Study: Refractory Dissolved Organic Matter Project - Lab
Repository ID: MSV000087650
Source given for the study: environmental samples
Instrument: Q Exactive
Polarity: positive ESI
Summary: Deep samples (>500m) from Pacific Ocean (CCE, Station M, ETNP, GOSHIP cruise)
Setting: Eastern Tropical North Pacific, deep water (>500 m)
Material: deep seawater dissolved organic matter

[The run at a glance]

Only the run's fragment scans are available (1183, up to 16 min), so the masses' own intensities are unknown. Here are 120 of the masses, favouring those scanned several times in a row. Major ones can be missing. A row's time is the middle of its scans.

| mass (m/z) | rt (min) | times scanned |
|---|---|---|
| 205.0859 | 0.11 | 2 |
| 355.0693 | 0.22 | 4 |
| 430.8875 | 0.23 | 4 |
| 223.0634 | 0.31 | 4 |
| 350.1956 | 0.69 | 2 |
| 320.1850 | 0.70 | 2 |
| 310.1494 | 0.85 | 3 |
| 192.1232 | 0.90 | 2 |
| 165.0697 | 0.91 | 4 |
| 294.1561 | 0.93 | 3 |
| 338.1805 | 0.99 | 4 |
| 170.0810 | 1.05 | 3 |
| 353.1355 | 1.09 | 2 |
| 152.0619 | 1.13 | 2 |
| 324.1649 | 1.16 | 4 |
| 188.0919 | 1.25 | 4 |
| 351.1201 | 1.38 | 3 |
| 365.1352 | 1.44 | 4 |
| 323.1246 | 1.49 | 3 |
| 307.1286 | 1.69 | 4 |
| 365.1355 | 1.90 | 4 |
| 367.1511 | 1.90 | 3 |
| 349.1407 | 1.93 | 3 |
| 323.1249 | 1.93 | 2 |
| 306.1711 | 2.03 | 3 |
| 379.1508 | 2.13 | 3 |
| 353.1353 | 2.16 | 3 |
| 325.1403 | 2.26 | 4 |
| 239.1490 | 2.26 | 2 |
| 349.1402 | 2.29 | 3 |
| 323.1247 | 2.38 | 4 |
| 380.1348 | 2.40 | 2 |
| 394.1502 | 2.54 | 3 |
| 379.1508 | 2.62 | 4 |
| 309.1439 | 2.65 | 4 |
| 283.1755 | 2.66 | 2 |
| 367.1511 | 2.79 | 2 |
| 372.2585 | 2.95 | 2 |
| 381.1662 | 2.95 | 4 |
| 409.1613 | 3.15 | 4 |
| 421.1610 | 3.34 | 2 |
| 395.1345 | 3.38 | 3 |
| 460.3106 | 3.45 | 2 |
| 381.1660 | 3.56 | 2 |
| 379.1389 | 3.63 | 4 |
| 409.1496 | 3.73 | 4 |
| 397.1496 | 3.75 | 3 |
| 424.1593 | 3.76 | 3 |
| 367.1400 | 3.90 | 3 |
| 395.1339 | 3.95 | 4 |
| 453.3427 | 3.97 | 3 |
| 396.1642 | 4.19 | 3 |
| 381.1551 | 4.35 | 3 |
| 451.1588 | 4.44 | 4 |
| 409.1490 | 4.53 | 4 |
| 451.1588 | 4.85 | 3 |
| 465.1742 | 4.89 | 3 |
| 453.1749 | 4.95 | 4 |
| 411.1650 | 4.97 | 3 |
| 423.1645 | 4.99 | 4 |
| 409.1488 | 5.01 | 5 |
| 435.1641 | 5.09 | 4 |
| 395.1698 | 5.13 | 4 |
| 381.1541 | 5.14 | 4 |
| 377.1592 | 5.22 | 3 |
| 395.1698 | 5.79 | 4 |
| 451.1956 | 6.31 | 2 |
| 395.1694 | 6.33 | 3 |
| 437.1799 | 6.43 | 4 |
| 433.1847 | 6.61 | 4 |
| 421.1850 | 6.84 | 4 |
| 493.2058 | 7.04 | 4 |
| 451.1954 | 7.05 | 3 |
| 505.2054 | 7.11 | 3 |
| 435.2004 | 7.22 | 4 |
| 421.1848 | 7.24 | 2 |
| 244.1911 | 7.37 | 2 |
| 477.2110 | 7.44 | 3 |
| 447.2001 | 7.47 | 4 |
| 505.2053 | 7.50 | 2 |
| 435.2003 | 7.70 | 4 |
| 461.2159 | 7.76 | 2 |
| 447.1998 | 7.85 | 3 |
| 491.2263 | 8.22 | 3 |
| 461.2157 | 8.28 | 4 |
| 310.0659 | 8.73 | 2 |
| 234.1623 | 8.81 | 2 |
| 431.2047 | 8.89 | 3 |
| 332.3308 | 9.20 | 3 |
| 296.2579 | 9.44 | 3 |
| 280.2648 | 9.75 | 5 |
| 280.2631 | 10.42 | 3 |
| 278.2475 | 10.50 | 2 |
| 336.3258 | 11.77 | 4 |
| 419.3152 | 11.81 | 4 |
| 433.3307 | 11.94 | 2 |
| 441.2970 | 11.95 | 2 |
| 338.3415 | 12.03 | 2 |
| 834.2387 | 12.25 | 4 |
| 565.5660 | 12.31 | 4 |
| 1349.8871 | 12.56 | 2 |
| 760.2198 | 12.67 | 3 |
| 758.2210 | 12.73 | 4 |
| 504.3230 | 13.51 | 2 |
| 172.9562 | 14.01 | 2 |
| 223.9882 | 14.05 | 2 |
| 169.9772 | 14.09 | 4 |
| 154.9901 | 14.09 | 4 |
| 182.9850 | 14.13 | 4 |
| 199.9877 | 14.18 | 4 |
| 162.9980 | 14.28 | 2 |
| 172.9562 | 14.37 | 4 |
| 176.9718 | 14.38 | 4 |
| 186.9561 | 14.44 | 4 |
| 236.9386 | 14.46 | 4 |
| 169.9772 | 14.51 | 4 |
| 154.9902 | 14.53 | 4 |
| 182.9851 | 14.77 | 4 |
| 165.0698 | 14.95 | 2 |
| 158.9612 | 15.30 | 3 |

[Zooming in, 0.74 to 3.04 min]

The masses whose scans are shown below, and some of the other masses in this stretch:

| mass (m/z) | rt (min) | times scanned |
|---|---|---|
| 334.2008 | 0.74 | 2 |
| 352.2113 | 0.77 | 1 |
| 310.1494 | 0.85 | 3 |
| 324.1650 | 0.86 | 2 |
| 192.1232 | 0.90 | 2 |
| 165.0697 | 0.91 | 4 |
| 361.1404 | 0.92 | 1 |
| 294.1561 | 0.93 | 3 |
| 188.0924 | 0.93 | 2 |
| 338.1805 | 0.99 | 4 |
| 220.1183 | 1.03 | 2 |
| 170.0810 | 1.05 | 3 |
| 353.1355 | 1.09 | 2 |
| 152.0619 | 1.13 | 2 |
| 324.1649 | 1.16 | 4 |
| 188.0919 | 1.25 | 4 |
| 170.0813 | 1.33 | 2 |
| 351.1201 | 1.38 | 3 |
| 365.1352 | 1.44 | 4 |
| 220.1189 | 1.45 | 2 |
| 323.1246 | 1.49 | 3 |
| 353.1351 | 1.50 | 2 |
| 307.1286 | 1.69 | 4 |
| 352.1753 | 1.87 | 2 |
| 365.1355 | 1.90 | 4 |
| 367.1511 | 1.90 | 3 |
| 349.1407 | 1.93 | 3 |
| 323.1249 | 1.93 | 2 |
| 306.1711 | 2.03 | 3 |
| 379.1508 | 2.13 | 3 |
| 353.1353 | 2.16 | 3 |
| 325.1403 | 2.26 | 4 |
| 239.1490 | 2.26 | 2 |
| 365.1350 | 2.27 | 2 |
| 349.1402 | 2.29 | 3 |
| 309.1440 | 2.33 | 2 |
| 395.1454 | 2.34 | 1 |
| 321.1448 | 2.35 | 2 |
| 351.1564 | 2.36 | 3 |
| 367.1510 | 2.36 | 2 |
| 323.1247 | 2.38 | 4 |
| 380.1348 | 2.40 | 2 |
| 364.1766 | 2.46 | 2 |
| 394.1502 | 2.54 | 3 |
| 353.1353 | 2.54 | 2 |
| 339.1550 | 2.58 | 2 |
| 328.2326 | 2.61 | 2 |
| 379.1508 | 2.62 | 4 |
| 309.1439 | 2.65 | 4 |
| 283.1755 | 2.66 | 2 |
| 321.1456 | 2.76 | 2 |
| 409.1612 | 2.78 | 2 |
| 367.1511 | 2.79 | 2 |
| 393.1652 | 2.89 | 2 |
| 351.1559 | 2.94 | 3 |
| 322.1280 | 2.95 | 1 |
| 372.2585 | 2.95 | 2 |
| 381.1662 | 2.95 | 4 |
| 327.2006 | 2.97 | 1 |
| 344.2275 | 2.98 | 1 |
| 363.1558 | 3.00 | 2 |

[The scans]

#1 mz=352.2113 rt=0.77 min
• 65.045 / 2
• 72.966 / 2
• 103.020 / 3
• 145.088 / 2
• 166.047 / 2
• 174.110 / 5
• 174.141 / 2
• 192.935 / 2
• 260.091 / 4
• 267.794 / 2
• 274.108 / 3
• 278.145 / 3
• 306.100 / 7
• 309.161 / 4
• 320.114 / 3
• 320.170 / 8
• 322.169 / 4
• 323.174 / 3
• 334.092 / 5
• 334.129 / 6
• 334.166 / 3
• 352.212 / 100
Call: Ion formula probably C19H30NO5+. This ion alone may not settle the call.

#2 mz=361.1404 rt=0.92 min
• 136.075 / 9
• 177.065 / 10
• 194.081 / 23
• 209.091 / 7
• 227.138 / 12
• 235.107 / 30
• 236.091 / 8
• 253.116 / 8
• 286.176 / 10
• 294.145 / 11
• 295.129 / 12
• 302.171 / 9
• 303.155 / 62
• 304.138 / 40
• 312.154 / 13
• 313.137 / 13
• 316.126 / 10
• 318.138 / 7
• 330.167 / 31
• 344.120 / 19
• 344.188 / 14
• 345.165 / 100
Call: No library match. Formula: undetermined. Losses from the precursor: CH4S to 313.137. Fragments with one fitting formula: 136.075 C8H10NO+.

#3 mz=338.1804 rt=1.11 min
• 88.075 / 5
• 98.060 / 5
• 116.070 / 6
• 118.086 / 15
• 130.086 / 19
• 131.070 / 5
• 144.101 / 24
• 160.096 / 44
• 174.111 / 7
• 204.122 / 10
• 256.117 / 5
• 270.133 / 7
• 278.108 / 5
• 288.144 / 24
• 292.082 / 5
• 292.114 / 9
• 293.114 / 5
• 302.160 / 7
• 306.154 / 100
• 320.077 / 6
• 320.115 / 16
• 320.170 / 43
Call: Fragments: 320.170 C14H26NO7+, 306.154 C13H24NO7+, 160.096 C7H14NO3+, 144.101 C7H14NO2+. C14H28NO8+; most likely C14H27NO8 as [M+H]+. No structure assigned. Confidence 0.96.

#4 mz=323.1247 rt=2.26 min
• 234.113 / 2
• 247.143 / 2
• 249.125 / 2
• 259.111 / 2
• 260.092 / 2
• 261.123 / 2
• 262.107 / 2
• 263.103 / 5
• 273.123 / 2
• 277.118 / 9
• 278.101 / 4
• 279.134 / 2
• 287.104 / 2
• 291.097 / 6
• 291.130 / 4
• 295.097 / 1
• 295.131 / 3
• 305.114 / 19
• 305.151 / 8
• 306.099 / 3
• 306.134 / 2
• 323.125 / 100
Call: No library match. Formula: undetermined. Losses from the precursor: H2O to 305.114, CH4O to 291.097, CH2O2 to 277.118, C2H4O2 to 263.103.

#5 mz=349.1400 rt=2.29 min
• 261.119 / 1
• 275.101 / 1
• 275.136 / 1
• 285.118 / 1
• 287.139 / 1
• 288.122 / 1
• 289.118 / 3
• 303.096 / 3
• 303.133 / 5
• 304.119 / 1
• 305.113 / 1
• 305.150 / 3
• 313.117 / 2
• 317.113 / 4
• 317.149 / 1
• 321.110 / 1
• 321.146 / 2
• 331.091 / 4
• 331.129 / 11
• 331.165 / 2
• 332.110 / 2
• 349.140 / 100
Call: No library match. Formula: undetermined. Losses from the precursor: H2O to 331.129, CH4O to 317.113, CH2O2 to 303.133, C2H4O2 to 289.118.

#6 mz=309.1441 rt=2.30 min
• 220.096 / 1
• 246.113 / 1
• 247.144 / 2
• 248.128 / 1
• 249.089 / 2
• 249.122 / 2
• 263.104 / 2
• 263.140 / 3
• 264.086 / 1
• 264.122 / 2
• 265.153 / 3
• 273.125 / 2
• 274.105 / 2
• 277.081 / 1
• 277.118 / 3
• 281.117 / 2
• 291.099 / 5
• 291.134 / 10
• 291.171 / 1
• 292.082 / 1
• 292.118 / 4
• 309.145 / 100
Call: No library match. Formula: undetermined. Losses from the precursor: NH3 to 292.118, H2O to 291.134, CH4O to 277.118, CO2 to 265.153.

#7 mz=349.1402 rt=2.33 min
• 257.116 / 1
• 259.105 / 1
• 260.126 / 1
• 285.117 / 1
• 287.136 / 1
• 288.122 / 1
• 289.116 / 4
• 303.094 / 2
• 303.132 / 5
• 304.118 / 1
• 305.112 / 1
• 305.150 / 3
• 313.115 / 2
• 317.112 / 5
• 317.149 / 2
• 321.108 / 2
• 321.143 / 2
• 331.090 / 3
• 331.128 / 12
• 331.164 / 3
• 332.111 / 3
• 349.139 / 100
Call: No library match. Formula: undetermined. Losses from the precursor: H2O to 331.128, CO to 321.143, C2H4 to 321.108, CO2 to 305.150.

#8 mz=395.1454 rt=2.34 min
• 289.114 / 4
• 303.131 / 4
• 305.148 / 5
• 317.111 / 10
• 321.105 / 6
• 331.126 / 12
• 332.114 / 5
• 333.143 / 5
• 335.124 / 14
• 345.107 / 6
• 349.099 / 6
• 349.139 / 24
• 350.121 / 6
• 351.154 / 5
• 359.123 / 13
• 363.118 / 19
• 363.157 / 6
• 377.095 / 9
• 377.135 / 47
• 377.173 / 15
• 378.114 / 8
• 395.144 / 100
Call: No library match. Formula candidates: C19H27N2O3S2+ 0.38. Losses from the precursor: H2O to 377.135, CH4O to 363.118, CH2O2 to 349.139, C2H4O2 to 335.124.

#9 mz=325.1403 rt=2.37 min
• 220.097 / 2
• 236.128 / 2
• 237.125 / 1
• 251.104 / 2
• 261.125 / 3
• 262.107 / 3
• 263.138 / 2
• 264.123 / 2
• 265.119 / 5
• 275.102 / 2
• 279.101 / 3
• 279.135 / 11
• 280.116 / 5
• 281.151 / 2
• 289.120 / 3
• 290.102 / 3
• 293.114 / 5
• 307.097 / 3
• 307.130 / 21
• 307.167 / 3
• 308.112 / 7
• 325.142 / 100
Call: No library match. Formula: undetermined. Losses from the precursor: H2O to 307.130, CH4O to 293.114, CH2O2 to 279.135, C2H4O2 to 265.119.

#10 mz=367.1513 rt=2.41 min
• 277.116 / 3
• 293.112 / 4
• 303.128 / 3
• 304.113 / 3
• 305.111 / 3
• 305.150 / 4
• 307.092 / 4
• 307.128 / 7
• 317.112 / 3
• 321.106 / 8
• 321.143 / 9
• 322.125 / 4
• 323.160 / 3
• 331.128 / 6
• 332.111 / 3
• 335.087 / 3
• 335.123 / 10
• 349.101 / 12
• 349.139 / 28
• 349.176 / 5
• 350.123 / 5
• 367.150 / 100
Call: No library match. Formula: undetermined. Losses from the precursor: NH3 to 350.123.

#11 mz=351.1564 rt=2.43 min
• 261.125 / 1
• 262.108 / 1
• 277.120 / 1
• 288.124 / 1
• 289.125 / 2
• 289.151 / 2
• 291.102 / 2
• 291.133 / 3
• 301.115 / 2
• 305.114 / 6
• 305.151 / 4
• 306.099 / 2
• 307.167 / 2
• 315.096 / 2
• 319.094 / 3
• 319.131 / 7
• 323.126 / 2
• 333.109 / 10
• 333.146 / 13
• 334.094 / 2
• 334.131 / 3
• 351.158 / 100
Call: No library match. Formula: undetermined. Losses from the precursor: CH4O to 319.131, CO2 to 307.167, CH2O2 to 305.151, C2H6O to 305.114.

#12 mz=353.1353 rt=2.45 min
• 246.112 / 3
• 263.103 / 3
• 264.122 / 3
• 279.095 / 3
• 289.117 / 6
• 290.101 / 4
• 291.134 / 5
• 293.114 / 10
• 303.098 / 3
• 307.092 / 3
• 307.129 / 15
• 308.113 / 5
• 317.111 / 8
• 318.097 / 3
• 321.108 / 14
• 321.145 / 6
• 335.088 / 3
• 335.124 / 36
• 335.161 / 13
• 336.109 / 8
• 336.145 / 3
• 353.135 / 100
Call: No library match. Formula: undetermined. Losses from the precursor: H2O to 335.124, CH4O to 321.108, CH2O2 to 307.129, C2H4O2 to 293.114.

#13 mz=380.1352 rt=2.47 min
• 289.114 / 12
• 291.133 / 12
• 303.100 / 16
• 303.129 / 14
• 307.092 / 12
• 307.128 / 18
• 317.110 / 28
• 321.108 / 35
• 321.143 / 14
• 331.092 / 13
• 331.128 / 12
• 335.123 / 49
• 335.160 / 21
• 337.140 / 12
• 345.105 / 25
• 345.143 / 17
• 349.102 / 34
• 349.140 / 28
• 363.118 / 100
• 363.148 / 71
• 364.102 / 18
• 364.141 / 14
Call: Likely metal adduct ion. Confidence 0.60.

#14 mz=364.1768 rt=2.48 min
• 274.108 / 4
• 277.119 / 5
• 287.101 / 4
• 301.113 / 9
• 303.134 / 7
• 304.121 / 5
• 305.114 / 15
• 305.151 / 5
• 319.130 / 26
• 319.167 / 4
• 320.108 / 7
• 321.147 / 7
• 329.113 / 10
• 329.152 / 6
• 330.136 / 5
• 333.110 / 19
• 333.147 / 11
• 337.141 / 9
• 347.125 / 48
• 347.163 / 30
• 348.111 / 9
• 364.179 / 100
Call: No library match. Formula: undetermined.

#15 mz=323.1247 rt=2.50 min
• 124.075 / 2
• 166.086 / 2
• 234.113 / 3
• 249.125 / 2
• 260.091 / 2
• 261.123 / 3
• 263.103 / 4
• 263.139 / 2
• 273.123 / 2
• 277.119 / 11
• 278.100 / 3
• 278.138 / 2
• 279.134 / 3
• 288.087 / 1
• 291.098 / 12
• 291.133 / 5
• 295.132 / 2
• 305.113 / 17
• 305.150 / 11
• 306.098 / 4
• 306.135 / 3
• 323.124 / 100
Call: Assigned product ions: 279.134 C14H19N2O4+, 278.100 C14H16NO5+, 261.123 C14H17N2O3+, 260.091 C14H14NO4+. Ion formula probably C15H19N2O6+.

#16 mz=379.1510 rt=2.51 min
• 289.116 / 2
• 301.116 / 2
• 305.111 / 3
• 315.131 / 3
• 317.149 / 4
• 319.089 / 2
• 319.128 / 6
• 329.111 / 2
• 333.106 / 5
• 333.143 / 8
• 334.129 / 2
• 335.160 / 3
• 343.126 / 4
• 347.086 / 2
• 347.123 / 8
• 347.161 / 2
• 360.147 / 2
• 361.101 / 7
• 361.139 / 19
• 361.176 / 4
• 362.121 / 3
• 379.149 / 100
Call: Ion formula probably C21H24NaO5+. This scan alone may not settle the call.

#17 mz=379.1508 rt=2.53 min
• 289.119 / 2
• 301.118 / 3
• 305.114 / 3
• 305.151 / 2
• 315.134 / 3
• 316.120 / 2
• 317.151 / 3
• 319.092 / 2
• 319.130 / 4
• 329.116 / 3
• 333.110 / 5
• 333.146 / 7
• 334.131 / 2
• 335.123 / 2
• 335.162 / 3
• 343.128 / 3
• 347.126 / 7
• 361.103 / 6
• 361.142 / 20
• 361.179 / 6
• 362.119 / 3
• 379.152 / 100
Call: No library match. Formula: undetermined. Losses from the precursor: 2 H2O to 343.128, C2H4O2 to 319.130, CH2O2 + H2O to 315.134.

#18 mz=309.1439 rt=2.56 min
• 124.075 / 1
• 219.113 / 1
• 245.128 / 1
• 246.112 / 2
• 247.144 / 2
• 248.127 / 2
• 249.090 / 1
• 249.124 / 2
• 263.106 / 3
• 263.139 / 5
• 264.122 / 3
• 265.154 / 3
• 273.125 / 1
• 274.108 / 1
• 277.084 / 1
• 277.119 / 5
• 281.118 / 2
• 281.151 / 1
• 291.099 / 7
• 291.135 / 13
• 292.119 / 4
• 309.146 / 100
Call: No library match. Formula: undetermined. Losses from the precursor: CO2 to 265.154, CH3NO to 264.122. Fragments with one fitting formula: 124.075 C7H10NO+.

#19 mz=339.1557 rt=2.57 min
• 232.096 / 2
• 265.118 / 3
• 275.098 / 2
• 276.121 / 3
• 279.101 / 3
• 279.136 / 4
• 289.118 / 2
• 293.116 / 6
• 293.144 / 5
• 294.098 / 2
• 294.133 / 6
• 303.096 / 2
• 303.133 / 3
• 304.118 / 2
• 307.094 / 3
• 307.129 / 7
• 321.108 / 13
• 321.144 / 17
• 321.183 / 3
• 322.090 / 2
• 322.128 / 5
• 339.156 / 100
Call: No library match. Formula: undetermined. Losses from the precursor: NH3 to 322.128, H2O to 321.144, CH4O to 307.129, CH3NO to 294.133.

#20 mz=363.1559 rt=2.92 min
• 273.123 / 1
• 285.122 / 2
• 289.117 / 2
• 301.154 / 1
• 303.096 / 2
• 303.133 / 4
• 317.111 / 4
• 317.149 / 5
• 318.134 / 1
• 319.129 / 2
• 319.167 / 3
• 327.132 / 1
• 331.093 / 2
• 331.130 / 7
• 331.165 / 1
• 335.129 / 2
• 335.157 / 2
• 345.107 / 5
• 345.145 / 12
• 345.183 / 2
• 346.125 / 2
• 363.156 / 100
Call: Ion formula probably C19H19N6O2+. This ion alone may not settle the call.

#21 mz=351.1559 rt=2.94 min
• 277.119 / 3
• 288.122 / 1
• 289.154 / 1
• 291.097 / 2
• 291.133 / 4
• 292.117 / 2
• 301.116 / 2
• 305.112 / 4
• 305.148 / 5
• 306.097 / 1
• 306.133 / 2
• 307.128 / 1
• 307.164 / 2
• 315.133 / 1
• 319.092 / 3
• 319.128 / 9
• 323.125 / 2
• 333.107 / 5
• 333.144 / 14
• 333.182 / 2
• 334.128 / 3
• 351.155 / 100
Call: Assigned ions: 333.144 C17H21N2O5+, 319.128 C16H19N2O5+, 305.148 C16H21N2O4+, 291.133 C15H19N2O4+. Ion formula probably C17H23N2O6+. Confidence 0.75.

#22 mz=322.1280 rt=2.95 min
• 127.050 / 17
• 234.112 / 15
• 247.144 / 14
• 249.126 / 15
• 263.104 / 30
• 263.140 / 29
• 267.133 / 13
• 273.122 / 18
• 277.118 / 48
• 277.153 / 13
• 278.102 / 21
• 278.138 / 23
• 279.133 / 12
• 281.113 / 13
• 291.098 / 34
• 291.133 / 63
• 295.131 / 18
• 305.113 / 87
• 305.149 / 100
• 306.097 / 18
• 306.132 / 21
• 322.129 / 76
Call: Ion formula probably C16H20NO6+. This ion alone may not settle the call.

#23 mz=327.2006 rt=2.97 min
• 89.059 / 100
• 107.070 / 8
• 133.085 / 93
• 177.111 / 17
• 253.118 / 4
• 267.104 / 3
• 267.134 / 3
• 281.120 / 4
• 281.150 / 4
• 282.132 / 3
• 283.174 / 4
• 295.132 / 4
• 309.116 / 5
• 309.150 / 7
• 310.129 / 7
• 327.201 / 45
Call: Fragments: 177.111 C8H17O4+, 133.085 C6H13O3+, 107.070 C4H11O3+, 89.059 C4H9O2+. Likely heptaethylene glycol, OCCOCCOCCOCCOCCOCCOCCO (C14H30O8, [M+H]+). Confidence 0.85.
Possible structures for C14H30O8 [M+H]+ (probability):
  heptaethylene glycol, OCCOCCOCCOCCOCCOCCOCCO (85%)
  something else (15%)

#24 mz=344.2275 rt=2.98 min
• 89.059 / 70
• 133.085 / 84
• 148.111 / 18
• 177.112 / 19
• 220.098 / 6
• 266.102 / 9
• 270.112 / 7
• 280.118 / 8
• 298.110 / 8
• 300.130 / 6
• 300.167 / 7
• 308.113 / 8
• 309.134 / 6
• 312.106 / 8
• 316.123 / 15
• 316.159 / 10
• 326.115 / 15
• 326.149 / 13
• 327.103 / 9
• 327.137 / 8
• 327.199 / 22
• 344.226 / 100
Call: Comes out with scan 23, and together they fit one molecule, C14H30O8, as [M+H]+ there and [M+NH4]+ here. The ion is then C14H34NO8+.

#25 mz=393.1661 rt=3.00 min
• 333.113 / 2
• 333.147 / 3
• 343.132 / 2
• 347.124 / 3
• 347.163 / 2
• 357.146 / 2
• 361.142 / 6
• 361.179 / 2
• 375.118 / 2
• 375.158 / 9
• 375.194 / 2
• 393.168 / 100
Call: Ion formula probably C22H26NaO5+. This scan alone may not settle the call.

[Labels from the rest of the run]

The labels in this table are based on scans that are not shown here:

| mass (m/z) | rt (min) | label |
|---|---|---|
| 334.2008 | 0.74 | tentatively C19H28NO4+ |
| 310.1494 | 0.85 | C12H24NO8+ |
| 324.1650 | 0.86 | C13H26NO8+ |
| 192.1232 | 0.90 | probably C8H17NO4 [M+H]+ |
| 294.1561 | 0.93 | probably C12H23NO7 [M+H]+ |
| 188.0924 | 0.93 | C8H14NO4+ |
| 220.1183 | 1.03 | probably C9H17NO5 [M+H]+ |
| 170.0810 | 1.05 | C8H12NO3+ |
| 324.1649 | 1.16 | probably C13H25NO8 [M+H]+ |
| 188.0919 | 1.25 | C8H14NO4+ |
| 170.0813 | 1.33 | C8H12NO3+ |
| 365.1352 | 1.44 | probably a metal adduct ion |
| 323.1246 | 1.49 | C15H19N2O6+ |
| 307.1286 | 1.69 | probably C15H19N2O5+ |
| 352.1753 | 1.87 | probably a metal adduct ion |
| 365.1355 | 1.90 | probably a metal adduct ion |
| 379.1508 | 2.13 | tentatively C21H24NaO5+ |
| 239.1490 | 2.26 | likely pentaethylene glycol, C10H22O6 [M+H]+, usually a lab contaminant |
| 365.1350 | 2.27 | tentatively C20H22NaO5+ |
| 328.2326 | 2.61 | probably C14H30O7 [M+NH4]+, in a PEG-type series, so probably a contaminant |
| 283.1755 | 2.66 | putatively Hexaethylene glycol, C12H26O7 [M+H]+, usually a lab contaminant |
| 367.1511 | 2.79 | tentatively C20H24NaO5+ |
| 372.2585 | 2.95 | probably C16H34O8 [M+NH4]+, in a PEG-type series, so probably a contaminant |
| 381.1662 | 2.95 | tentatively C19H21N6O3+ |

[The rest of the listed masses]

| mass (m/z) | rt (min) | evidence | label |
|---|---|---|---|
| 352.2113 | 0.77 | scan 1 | tentatively C19H30NO5+ |
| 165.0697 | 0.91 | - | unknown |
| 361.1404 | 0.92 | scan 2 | unknown |
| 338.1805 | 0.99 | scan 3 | probably C14H27NO8 [M+H]+ |
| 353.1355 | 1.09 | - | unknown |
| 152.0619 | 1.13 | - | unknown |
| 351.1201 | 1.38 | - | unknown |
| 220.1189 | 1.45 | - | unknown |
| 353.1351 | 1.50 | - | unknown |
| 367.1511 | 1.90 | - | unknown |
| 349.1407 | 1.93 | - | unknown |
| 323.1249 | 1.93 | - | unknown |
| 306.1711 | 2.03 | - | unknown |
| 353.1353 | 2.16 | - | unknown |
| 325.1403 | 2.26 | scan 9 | unknown |
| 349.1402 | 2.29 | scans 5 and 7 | unknown |
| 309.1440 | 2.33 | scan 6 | unknown |
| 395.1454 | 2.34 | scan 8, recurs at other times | unknown (perhaps background, or a peak's tail) |
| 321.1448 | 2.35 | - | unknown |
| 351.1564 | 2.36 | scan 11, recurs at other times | unknown (perhaps background, or a peak's tail) |
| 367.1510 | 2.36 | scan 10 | unknown |
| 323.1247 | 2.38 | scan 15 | tentatively C15H19N2O6+ |
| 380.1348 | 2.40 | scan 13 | probably a metal adduct ion |
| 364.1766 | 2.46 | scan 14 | unknown |
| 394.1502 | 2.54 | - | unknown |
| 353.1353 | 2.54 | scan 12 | unknown |
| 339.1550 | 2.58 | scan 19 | unknown |
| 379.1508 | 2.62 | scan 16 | tentatively C21H24NaO5+ |
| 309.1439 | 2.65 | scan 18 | unknown |
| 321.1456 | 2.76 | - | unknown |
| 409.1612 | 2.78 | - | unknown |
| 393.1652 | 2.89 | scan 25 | tentatively C22H26NaO5+ |
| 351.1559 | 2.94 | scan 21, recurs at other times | tentatively C17H23N2O6+ (perhaps background, or a peak's tail) |
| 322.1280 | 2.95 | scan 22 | tentatively C16H20NO6+ |
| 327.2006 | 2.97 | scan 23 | likely heptaethylene glycol, C14H30O8 [M+H]+, usually a lab contaminant |
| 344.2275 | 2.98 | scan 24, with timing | probably [M+NH4]+ of the molecule that gives 327.2006 (likely heptaethylene glycol), usually a lab contaminant |
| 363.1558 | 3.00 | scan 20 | tentatively C19H19N6O2+ |

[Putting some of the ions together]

- At 2.97 min, 2 masses probably come from one molecule, likely heptaethylene glycol (C14H30O8), usually a lab contaminant: 327.2006 [M+H]+ and 344.2275 [M+NH4]+.